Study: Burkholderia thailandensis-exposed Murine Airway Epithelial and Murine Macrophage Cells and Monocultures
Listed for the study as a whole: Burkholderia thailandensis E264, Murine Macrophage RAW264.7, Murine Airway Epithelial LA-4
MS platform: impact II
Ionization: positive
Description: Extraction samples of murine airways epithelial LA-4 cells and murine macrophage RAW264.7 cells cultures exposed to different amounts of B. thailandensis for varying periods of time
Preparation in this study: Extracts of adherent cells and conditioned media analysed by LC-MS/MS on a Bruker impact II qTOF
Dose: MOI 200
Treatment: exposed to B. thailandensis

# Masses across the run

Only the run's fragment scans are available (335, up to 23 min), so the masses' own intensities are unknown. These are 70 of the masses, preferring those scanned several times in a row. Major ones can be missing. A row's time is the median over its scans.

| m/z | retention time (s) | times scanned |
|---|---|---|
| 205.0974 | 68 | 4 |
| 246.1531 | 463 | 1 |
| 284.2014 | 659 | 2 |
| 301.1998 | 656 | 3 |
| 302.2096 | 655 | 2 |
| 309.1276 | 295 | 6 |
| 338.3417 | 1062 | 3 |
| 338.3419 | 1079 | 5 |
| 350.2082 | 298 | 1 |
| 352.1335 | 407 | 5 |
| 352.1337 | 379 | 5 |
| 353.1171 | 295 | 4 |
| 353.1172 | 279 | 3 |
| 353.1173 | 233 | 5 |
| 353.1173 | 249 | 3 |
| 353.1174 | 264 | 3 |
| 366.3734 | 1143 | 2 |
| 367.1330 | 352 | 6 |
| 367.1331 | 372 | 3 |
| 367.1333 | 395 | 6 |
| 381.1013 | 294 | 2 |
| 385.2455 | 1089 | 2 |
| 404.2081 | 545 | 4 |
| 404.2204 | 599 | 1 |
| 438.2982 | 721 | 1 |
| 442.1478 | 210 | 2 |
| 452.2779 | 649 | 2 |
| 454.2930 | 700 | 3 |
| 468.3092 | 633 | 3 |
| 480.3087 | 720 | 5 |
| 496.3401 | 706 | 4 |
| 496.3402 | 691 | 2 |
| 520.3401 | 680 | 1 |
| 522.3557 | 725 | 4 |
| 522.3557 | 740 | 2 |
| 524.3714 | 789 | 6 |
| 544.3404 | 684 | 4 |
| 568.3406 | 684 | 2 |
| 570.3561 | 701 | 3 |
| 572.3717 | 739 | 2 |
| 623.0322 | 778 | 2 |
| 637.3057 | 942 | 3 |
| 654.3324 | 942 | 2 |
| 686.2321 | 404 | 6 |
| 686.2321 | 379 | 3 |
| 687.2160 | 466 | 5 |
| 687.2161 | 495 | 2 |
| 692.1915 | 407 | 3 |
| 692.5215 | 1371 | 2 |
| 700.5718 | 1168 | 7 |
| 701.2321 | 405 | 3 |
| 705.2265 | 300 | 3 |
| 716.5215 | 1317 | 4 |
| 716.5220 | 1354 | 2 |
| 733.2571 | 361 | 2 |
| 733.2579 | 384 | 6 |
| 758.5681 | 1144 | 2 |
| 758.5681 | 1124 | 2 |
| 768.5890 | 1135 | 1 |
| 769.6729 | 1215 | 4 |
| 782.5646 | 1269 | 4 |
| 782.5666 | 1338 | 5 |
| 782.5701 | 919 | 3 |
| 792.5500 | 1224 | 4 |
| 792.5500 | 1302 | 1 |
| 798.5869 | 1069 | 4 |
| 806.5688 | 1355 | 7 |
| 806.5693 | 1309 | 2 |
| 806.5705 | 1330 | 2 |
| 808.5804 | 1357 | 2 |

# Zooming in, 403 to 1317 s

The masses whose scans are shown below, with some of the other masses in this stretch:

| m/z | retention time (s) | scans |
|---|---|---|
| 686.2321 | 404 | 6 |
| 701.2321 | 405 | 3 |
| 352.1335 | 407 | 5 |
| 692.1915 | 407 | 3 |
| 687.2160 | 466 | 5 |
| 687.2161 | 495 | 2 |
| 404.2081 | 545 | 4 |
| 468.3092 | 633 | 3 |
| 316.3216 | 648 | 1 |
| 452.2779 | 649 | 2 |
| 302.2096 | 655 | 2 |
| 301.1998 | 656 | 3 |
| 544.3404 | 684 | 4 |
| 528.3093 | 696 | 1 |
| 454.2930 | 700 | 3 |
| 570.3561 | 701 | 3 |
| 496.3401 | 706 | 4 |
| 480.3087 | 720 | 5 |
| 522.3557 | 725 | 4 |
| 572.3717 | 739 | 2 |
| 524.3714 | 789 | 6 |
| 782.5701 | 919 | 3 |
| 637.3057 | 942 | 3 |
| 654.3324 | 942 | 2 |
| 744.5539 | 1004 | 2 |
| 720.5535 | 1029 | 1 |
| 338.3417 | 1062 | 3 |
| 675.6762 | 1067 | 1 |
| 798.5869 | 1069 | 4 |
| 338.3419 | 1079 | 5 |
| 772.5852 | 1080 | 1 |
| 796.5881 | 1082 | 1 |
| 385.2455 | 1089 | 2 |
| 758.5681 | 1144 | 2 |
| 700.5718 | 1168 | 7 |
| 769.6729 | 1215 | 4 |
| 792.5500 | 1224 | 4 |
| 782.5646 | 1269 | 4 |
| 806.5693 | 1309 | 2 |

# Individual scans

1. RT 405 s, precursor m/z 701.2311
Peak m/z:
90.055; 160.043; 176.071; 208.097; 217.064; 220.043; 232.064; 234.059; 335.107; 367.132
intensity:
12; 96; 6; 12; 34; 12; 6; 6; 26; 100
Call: The ion is best explained as C23H45N2O20S+.
Assigned peaks:
90.055 = C3H8NO2+
160.043 = C6H10NO2S+
176.071 = C10H10NO2+
208.097 = C11H14NO3+
220.043 = C11H10NO2S+
232.064 = C9H14NO4S+
234.059 = C12H12NO2S+
335.107 = C16H19N2O4S+
367.132 = C17H23N2O5S+

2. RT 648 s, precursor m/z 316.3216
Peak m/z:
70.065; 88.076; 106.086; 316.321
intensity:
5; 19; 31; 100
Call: Composition C19H42NO2+; not identified further. Estimated probability 1.00.

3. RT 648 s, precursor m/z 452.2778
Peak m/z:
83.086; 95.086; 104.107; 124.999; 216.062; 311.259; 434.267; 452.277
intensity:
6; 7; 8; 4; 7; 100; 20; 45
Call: Lipid: LPE 16:1 (C21H42NO7P, [M+H]+).
Assigned peaks:
83.086 = C6H11+
95.086 = C7H11+
216.062 = C5H15NO6P+
311.259 = C19H35O3+
434.267 = C21H41NO6P+ (H2O lost)
452.277 = C21H43NO7P+ (precursor)

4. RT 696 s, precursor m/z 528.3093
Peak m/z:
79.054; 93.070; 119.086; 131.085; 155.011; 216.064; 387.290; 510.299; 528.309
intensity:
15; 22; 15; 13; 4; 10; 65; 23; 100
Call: Fragments are those of a lysophosphatidylethanolamine. Mass fits LPE 22:5, C27H46NO7P, as [M+H]+.
Assigned peaks:
79.054 = C6H7+
93.070 = C7H9+
119.086 = C9H11+
131.085 = C10H11+
155.011 = C3H8O5P+
216.064 = C5H15NO6P+
387.290 = C25H39O3+
510.299 = C27H45NO6P+ (H2O lost)
528.309 = C27H47NO7P+ (precursor)

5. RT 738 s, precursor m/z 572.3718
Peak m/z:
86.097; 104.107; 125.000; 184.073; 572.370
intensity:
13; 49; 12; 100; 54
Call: [M+H]+ of LPC 22:4, C30H54NO7P. Estimated probability 0.96.
Assigned peaks:
86.097 = C5H12N+
104.107 = C5H14NO+
125.000 = C2H6O4P+
572.370 = C30H55NO7P+ (precursor)

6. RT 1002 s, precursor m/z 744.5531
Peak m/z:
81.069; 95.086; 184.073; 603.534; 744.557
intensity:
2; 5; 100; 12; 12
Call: Composition C41H79NO8P+; not identified further. Estimated probability 0.99. Class: Glycerophospholipids.
Assigned peaks:
95.086 = C7H11+
603.534 = C39H71O4+
744.557 = C41H79NO8P+ (precursor)

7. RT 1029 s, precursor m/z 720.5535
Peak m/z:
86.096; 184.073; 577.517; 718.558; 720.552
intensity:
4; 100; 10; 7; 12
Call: Likely formula C39H78NO8P ([M+H]+, ion C39H79NO8P+). Estimated probability 0.92. Class: Glycerophospholipids.
Assigned peaks:
577.517 = C37H69O4+
720.552 = C39H79NO8P+ (precursor)

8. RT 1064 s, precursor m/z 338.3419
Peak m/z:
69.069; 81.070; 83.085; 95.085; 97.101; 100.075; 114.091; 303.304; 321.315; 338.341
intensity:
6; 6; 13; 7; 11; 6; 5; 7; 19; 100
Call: Composition C22H44NO+; not identified further. Estimated probability 1.00. Class: Fatty Acyls.
Assigned peaks:
69.069 = C5H9+
81.070 = C6H9+
83.085 = C6H11+
95.085 = C7H11+
97.101 = C7H13+
100.075 = C5H10NO+
114.091 = C6H12NO+
303.304 = C22H39+ (H2O + NH3 lost)
321.315 = C22H41O+ (NH3 lost)
338.341 = C22H44NO+ (precursor)

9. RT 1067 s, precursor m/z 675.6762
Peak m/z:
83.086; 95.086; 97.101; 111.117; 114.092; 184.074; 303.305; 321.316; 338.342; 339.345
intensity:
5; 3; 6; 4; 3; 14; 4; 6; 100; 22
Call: Composition C44H87N2O2+; not identified further. Estimated probability 0.99. Class: Fatty Acyls.
Assigned peaks:
83.086 = C6H11+
97.101 = C7H13+
303.305 = C22H39+
321.316 = C22H41O+
338.342 = C22H44NO+

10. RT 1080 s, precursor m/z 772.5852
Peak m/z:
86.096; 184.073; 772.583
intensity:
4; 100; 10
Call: Likely formula C43H82NO8P ([M+H]+, ion C43H83NO8P+). Estimated probability 0.94. Class: Glycerophospholipids.

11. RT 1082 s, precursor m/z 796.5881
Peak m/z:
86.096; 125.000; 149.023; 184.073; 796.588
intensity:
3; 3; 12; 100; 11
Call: Best ion formula, uncertain: C45H83NO8P+.
Assigned peaks:
149.023 = C8H5O3+
796.588 = C45H83NO8P+ (precursor)

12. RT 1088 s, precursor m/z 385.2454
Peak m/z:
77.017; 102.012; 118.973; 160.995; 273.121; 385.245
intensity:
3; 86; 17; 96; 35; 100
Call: Likely formula C19H36N4S2 ([M+H]+, ion C19H37N4S2+). Estimated probability 0.96.
Ranked candidates for C19H36N4S2 [M+H]+:
4,6-bis(octylsulfanyl)-1,3,5-triazin-2-amine, CCCCCCCCSc1nc(N)nc(SCCCCCCCC)n1, p=0.27
6-(dioctylamino)-1H-1,3,5-triazine-2,4-dithione, CCCCCCCCN(CCCCCCCC)c1nc(=S)[nH]c(=S)[nH]1, p=0.15
something else, p=0.58
Assigned peaks:
118.973 = C2H3N2S2+
273.121 = C11H21N4S2+
385.245 = C19H37N4S2+ (precursor)

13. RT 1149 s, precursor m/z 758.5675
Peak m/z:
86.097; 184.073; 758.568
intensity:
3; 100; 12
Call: Probably PC 34:2, C42H80NO8P, as [M+H]+. Estimated probability 0.88.

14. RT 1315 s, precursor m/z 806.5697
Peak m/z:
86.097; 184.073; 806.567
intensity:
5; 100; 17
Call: Likely formula C46H80NO8P ([M+H]+, ion C46H81NO8P+). Estimated probability 0.88. Class: Glycerophospholipids.
Assigned peaks:
86.097 = C5H12N+
806.567 = C46H81NO8P+ (precursor)

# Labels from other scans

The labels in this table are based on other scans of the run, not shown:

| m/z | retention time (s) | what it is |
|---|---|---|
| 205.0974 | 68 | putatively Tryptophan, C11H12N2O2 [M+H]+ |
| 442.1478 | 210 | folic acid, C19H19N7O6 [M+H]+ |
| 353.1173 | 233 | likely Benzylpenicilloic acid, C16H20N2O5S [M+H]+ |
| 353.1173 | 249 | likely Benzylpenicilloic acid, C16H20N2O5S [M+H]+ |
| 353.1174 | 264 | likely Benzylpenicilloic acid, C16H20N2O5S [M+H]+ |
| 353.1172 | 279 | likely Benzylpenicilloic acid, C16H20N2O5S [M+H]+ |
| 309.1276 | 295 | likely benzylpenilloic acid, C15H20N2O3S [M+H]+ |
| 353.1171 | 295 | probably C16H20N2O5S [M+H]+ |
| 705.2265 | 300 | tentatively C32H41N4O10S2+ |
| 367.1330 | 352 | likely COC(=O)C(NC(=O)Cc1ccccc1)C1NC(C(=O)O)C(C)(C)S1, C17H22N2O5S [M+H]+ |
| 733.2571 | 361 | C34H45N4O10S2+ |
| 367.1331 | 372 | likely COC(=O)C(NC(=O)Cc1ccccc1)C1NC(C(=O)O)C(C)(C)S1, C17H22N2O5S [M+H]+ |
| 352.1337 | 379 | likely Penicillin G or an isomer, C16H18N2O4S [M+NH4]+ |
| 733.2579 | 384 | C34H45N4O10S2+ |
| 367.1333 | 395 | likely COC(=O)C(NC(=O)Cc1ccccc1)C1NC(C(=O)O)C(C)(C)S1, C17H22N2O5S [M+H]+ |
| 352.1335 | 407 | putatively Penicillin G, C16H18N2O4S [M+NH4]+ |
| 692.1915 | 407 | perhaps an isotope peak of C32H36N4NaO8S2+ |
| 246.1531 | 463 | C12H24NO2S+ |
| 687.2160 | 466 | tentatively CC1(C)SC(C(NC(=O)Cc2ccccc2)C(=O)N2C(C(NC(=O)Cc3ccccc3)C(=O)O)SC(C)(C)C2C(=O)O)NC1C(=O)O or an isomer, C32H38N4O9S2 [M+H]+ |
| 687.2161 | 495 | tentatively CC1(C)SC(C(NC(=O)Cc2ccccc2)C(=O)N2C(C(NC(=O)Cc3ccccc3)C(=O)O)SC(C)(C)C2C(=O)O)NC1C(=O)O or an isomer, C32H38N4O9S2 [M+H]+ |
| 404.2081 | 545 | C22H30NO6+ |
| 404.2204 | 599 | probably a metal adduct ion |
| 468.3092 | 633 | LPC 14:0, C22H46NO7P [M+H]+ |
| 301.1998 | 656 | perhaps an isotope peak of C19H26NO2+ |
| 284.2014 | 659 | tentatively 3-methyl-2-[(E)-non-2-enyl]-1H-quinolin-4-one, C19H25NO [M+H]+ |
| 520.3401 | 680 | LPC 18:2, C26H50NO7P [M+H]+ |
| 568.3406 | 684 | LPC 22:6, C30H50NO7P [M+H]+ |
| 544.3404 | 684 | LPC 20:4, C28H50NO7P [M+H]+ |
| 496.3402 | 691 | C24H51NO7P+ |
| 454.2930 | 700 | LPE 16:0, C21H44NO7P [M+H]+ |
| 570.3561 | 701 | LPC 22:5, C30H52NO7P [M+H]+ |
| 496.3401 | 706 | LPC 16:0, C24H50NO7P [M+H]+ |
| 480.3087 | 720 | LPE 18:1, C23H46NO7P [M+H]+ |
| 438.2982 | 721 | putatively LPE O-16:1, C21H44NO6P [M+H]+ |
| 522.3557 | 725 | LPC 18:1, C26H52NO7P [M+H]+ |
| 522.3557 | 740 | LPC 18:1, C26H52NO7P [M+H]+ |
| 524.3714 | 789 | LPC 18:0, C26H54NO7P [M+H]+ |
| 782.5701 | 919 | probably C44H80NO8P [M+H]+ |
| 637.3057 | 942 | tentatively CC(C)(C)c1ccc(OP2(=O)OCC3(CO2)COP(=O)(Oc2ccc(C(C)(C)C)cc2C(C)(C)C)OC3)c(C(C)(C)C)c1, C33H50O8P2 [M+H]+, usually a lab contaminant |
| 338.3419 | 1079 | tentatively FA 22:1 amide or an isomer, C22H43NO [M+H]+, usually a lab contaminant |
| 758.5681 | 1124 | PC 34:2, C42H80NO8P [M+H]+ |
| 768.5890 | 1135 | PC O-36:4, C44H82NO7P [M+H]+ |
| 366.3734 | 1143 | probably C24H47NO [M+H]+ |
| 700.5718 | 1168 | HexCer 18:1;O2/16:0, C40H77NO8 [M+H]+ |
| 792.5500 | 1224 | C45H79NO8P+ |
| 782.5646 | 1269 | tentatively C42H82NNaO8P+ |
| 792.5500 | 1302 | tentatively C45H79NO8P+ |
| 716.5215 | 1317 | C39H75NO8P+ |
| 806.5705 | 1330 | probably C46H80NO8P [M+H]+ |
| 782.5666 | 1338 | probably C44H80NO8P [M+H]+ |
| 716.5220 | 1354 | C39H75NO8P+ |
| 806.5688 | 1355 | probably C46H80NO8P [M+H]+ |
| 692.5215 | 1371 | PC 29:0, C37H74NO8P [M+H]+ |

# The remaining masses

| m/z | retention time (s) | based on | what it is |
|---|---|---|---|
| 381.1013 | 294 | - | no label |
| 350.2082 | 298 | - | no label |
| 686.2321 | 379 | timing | probably [2M+NH4]+ of the molecule that gives 352.1337 (likely Penicillin G or an isomer) |
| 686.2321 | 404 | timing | probably [2M+NH4]+ of the molecule that gives 352.1335 (putatively Penicillin G) |
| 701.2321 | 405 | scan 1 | C23H45N2O20S+ |
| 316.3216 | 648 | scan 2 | C19H42NO2+ |
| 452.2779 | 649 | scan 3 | LPE 16:1, C21H42NO7P [M+H]+ |
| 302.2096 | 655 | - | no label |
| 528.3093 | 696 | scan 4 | LPE 22:5, C27H46NO7P [M+H]+ |
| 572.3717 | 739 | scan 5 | LPC 22:4, C30H54NO7P [M+H]+ |
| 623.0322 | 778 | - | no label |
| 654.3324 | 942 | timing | probably [M+NH4]+ of the molecule that gives 637.3057 (C33H50O8P2), usually a lab contaminant |
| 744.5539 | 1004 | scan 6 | C41H79NO8P+ |
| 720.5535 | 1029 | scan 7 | probably C39H78NO8P [M+H]+ |
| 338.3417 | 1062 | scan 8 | C22H44NO+ |
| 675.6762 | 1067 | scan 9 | C44H87N2O2+ |
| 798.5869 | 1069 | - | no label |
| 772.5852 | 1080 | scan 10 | probably C43H82NO8P [M+H]+ |
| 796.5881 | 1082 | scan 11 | tentatively C45H83NO8P+ |
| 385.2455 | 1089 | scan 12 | probably C19H36N4S2 [M+H]+ |
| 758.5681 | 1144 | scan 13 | likely PC 34:2, C42H80NO8P [M+H]+ |
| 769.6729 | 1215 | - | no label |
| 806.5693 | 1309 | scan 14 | probably C46H80NO8P [M+H]+ |
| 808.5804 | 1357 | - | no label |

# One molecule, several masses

- At 379 s, 2 masses probably come from one molecule, likely Penicillin G or an isomer (C16H18N2O4S): 352.1337 [M+NH4]+ and 686.2321 [2M+NH4]+.
- At 407 s, 2 masses probably come from one molecule, putatively Penicillin G (C16H18N2O4S): 352.1335 [M+NH4]+ and 686.2321 [2M+NH4]+.
- At 942 s, 2 masses probably come from one molecule, tentatively CC(C)(C)c1ccc(OP2(=O)OCC3(CO2)COP(=O)(Oc2ccc(C(C)(C)C)cc2C(C)(C)C)OC3)c(C(C)(C)C)c1 (C33H50O8P2), usually a lab contaminant: 637.3057 [M+H]+ and 654.3324 [M+NH4]+.